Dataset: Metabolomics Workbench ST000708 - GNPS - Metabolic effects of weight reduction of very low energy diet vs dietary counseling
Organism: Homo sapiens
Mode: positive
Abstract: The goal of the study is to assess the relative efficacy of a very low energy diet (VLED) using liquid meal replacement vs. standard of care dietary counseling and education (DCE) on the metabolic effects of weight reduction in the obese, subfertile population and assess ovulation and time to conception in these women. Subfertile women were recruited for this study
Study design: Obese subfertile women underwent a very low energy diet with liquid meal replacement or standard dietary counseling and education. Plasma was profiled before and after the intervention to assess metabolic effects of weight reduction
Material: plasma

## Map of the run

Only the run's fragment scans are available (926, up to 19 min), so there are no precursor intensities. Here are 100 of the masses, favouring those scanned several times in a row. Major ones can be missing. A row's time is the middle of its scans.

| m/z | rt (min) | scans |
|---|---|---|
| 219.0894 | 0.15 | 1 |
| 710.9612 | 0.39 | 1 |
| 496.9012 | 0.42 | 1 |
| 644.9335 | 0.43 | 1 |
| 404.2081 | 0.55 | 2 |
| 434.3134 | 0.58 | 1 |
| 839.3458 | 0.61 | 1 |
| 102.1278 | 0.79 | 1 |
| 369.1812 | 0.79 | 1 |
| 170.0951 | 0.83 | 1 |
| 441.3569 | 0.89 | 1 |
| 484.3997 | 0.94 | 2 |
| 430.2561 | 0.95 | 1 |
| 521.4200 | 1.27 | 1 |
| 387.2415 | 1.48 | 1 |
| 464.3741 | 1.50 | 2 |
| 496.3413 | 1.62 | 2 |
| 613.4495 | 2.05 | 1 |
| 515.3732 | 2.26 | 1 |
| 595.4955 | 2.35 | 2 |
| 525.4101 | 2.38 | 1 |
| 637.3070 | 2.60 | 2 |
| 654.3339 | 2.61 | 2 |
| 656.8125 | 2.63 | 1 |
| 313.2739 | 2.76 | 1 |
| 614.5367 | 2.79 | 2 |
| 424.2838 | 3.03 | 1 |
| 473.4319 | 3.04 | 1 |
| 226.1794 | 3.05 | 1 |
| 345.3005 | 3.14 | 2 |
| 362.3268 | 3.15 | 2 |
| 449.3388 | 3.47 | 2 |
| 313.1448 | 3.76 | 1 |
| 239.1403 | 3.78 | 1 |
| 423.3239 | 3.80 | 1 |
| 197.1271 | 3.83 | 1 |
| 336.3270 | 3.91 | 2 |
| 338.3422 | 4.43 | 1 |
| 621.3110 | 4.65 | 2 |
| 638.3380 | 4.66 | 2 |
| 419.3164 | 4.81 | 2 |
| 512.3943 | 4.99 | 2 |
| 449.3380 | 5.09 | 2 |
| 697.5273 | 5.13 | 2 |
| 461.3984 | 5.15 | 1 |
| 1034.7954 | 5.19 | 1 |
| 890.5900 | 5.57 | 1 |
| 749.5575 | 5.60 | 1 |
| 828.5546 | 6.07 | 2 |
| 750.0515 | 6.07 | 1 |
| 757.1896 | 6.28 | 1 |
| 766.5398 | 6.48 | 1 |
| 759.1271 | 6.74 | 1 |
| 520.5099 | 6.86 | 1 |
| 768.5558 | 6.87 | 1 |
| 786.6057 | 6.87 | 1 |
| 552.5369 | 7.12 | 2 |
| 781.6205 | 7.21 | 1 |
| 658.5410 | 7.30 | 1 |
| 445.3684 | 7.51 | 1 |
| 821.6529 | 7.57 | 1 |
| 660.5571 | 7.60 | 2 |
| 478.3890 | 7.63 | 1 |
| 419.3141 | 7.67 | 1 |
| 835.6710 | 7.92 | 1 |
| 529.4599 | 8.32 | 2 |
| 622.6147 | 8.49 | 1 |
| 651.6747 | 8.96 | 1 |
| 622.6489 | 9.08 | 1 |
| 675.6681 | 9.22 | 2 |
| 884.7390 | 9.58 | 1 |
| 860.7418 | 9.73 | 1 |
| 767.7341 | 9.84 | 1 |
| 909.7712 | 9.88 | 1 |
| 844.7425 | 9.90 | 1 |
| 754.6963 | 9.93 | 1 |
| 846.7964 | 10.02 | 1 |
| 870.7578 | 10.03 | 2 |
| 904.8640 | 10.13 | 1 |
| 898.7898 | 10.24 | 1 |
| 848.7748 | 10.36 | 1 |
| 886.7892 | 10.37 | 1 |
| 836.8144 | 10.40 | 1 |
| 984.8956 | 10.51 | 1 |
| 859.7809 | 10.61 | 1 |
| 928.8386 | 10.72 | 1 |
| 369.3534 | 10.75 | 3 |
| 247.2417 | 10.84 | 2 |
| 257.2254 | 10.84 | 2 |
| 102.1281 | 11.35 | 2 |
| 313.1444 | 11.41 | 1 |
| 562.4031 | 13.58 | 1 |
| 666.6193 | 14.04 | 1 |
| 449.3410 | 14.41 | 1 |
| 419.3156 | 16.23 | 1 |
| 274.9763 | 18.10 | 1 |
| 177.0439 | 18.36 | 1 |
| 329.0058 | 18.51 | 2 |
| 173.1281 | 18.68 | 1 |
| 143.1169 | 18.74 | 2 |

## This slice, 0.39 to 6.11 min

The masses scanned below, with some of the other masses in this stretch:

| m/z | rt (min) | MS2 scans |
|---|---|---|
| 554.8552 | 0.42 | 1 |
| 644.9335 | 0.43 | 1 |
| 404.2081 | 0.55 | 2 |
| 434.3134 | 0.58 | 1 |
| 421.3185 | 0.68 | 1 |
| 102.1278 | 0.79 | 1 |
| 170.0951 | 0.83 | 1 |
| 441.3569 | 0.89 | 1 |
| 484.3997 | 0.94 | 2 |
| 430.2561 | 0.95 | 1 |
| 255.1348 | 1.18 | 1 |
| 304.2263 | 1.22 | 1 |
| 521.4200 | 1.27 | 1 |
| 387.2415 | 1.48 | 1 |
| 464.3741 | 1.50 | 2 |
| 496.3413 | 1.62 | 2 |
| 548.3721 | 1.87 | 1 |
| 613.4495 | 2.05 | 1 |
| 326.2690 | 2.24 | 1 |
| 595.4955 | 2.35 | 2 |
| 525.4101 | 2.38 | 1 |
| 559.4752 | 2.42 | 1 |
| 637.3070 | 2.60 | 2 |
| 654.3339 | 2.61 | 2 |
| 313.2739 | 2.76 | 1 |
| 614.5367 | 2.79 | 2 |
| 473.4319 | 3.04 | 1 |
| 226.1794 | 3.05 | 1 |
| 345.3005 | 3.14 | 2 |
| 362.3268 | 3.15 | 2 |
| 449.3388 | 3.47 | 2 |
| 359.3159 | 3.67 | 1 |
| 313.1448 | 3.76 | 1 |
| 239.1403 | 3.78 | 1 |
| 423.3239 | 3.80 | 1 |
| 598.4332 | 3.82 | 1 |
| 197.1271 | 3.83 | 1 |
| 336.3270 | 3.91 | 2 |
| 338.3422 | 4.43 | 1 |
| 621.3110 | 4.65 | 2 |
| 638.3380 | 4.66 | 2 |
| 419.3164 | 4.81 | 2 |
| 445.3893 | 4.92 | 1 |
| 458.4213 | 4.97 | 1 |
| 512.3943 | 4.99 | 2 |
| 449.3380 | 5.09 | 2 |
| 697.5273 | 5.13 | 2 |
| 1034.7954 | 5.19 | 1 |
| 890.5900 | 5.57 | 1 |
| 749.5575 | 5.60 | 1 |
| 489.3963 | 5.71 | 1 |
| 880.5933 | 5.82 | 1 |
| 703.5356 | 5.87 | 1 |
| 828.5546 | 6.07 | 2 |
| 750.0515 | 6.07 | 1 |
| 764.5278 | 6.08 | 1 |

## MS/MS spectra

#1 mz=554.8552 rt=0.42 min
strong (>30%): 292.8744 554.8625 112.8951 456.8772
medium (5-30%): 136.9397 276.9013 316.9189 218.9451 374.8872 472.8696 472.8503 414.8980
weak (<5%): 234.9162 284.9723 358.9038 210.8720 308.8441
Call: Reads as inorganic or metal-containing ion. Confidence 0.80.

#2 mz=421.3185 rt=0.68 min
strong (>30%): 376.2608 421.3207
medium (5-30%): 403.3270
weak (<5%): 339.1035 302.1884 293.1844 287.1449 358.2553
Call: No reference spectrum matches. Candidate ion formulas, none certain: C23H41N4O3+, score 0.10. Neutral losses: C2H7N to 376.2608.

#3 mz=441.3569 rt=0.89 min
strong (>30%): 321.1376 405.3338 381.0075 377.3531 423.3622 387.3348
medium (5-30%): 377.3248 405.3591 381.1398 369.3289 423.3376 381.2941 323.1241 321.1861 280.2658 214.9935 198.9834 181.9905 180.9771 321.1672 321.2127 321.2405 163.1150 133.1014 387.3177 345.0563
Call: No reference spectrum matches. No formula scored well. Neutral losses: 2 H2O to 405.3338. By mass alone: 133.1014 C10H13+.

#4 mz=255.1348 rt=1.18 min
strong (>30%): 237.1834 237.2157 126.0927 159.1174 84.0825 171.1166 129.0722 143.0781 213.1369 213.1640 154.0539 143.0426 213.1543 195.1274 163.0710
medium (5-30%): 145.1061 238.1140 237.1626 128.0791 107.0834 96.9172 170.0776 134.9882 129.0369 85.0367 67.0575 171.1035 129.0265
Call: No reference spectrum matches. No formula scored well. By mass alone: 171.1166 C13H15+, 159.1174 C12H15+.

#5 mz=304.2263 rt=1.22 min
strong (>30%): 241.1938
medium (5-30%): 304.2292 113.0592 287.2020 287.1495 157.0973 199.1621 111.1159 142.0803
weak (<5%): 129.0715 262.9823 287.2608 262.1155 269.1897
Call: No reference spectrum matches. Candidate ion formulas, none certain: C19H30NO2+, score 0.67. By mass alone: 111.1159 C8H15+.

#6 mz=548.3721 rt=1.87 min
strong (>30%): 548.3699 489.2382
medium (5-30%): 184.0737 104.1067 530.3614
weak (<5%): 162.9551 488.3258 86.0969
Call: A weak lead: LPC 20:2, C28H54NO7P, [M+H]+.

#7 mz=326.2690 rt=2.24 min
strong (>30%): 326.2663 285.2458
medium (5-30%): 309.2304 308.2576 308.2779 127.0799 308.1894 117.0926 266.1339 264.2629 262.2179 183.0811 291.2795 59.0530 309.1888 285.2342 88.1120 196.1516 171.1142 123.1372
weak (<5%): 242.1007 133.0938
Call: The ion is C19H36NO3+. A better scan would help confirm this.

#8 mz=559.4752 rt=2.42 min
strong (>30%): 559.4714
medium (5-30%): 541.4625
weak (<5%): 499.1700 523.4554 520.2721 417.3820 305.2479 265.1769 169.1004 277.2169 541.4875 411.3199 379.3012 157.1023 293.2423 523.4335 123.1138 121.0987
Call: Peaks explained: 541.4625 C36H61O3+, 305.2479 C20H33O2+. Ion formula probably C36H63O4+. Confidence 0.84.

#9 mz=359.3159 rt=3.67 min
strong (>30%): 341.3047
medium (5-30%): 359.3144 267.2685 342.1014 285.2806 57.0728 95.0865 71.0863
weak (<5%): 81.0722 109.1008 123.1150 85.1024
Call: Assigned product ions: 341.3047 C21H41O3+, 267.2685 C18H35O+. Level 3: C21H42O4 | [M+H]+ | MG 18:0 or isomer. The spectrum gives chain length, not branching or attachment site. Compound class: monoacylglycerol.

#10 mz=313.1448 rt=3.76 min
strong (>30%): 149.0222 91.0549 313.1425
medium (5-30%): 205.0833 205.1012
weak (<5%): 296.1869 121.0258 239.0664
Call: [M+H]+ of C19H20O4; probably Benzyl butyl phthalate, CCCCOC(=O)c1ccccc1C(=O)OCc1ccccc1 or a near isomer. Confidence 0.81. Class: Benzene and substituted derivatives.
Candidates for C19H20O4 [M+H]+, with the chance of each:
- Benzyl butyl phthalate, CCCCOC(=O)c1ccccc1C(=O)OCc1ccccc1: 45%
- other: 55%

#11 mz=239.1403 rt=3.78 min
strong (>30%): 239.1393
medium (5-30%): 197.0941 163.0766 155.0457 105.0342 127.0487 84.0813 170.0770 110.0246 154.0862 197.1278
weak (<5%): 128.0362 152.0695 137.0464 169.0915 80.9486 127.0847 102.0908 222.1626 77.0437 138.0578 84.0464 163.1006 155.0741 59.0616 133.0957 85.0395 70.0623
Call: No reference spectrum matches. No formula scored well. Neutral losses: C2H2O to 197.1278. By mass alone: 110.0246 C5H4NO2+, 84.0813 C5H10N+. Commonly read as 84.0813 (lysine or pipecolate immonium), though other structures fit.

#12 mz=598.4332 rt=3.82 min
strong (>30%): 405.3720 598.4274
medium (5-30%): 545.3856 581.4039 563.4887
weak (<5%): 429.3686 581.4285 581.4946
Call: Assigned product ions: 581.4039 C33H57O8+, 545.3856 C33H53O6+, 405.3720 C27H49O2+. Likely formula C33H56O8 ([M+NH4]+, ion C33H60NO8+). Confidence 0.93.
Candidates for C33H56O8 [M+NH4]+, with the chance of each:
- CCCCCCCCCCCCCCCCCCCCCc1cc(O)cc(OC2OC(C(=O)O)C(O)C(O)C2O)c1 (in silico): 21%
- other: 79%

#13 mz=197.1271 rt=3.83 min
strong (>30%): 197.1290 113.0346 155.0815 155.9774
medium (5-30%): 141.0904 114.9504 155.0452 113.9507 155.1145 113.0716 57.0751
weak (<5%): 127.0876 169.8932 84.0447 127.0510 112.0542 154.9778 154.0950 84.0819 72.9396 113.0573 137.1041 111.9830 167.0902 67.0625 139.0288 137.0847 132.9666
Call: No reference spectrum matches. No formula scored well. By mass alone: 127.0876 C6H11N2O+, 84.0447 C4H6NO+.

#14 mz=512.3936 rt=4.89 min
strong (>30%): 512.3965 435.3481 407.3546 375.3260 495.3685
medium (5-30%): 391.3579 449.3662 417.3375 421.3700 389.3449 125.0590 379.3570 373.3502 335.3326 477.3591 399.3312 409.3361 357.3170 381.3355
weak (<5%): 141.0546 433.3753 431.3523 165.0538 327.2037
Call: Likely formula C29H50O6 ([M+NH4]+, ion C29H54NO6+). Confidence 0.95.

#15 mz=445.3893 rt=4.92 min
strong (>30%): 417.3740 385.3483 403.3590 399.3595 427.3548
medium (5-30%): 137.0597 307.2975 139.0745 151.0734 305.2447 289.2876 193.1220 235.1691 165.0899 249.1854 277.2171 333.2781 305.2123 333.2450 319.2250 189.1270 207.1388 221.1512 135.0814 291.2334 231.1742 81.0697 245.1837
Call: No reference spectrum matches. No formula scored well. By mass alone: 135.0814 C9H11O+, 81.0697 C6H9+.

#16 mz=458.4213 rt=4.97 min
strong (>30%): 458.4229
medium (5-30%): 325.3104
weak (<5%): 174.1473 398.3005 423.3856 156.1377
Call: The ion is C27H56NO4+. Confidence 0.99. Class: Fatty Acyls.

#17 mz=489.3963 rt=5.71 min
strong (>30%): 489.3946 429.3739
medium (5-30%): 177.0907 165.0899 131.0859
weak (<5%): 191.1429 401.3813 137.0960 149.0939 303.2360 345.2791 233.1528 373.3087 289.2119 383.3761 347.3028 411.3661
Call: The ion is C31H53O4+. Confidence 0.98.

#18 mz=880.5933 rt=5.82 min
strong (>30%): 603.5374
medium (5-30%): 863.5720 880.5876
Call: The ion is C45H87NO13P+. Confidence 0.99. Class: Glycerophospholipids.

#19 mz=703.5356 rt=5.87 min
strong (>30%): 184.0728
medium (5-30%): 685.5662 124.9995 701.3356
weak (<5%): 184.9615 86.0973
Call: Assigned ions: 184.0728 C5H15NO4P+, 124.9995 C2H6O4P+. A weak lead: SM 33:2;O3, C38H75N2O7P, [M+H]+. Confidence 0.59.

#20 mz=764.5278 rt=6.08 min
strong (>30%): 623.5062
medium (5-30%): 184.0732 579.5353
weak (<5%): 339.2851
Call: The ion is C43H75NO8P+. Confidence 0.98. Class: Glycerophospholipids.

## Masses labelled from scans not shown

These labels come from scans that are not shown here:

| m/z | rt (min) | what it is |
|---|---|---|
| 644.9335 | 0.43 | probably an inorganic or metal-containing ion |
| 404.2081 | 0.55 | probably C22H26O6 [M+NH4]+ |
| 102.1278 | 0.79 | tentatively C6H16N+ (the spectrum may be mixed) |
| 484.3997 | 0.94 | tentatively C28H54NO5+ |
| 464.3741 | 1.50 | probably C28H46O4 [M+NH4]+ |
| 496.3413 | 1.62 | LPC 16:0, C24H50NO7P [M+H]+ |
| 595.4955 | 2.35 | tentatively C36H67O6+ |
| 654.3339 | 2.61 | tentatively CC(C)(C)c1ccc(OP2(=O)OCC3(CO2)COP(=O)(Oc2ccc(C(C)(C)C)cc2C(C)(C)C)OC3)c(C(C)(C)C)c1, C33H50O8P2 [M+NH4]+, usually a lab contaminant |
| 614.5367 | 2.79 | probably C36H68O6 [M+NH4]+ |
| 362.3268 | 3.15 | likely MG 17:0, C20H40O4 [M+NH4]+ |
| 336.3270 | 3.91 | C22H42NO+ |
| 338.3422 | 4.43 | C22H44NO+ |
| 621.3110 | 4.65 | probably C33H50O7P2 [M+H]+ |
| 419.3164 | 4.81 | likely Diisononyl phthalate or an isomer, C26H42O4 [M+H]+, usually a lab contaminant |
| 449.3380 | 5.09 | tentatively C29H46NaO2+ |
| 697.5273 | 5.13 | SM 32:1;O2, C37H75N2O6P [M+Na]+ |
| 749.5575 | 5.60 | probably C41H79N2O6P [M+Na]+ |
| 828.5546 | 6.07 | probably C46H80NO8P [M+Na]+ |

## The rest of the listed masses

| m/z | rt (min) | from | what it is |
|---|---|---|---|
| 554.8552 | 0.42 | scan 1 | probably an inorganic or metal-containing ion |
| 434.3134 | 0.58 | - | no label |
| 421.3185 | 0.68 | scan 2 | no label |
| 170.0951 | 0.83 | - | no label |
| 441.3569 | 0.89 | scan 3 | no label |
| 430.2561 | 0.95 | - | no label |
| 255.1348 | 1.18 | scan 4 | no label |
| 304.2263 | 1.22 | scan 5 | no label |
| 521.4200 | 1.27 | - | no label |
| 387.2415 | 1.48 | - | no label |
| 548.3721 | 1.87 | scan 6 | tentatively LPC 20:2, C28H54NO7P [M+H]+ |
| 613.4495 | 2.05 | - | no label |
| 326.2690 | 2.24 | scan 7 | probably C19H36NO3+ |
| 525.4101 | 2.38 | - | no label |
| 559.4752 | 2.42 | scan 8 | tentatively C36H63O4+ |
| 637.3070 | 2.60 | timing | probably [M+H]+ of the molecule that gives 654.3339 (C33H50O8P2), usually a lab contaminant |
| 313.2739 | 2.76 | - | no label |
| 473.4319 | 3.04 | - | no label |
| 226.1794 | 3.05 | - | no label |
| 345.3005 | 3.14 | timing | probably [M+H]+ of the molecule that gives 362.3268 (likely MG 17:0) |
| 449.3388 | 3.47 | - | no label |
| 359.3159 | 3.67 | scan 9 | tentatively MG 18:0 or an isomer, C21H42O4 [M+H]+ |
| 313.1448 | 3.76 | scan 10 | likely Benzyl butyl phthalate or an isomer, C19H20O4 [M+H]+, usually a lab contaminant |
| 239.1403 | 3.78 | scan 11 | no label |
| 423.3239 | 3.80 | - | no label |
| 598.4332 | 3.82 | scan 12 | probably C33H56O8 [M+NH4]+ |
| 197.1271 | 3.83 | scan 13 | no label |
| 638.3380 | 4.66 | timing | probably [M+NH4]+ of the molecule that gives 621.3110 (C33H50O7P2) |
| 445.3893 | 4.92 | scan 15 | no label |
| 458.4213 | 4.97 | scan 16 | C27H56NO4+ |
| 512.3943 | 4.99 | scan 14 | probably C29H50O6 [M+NH4]+ |
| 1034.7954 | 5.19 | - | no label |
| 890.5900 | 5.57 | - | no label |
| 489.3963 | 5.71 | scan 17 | C31H53O4+ |
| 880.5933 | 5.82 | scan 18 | C45H87NO13P+ |
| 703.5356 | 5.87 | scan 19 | tentatively SM 33:2;O3, C38H75N2O7P [M+H]+ |
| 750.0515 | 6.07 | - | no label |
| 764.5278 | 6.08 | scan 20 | C43H75NO8P+ |

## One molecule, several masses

- At 2.61 min, 2 masses probably come from one molecule, tentatively CC(C)(C)c1ccc(OP2(=O)OCC3(CO2)COP(=O)(Oc2ccc(C(C)(C)C)cc2C(C)(C)C)OC3)c(C(C)(C)C)c1 (C33H50O8P2), usually a lab contaminant: 654.3339 [M+NH4]+ and 637.3070 [M+H]+.
- At 3.15 min, 2 masses probably come from one molecule, likely MG 17:0 (C20H40O4): 362.3268 [M+NH4]+ and 345.3005 [M+H]+.
- At 4.65 min, 2 masses probably come from one molecule, C33H50O7P2: 621.3110 [M+H]+ and 638.3380 [M+NH4]+.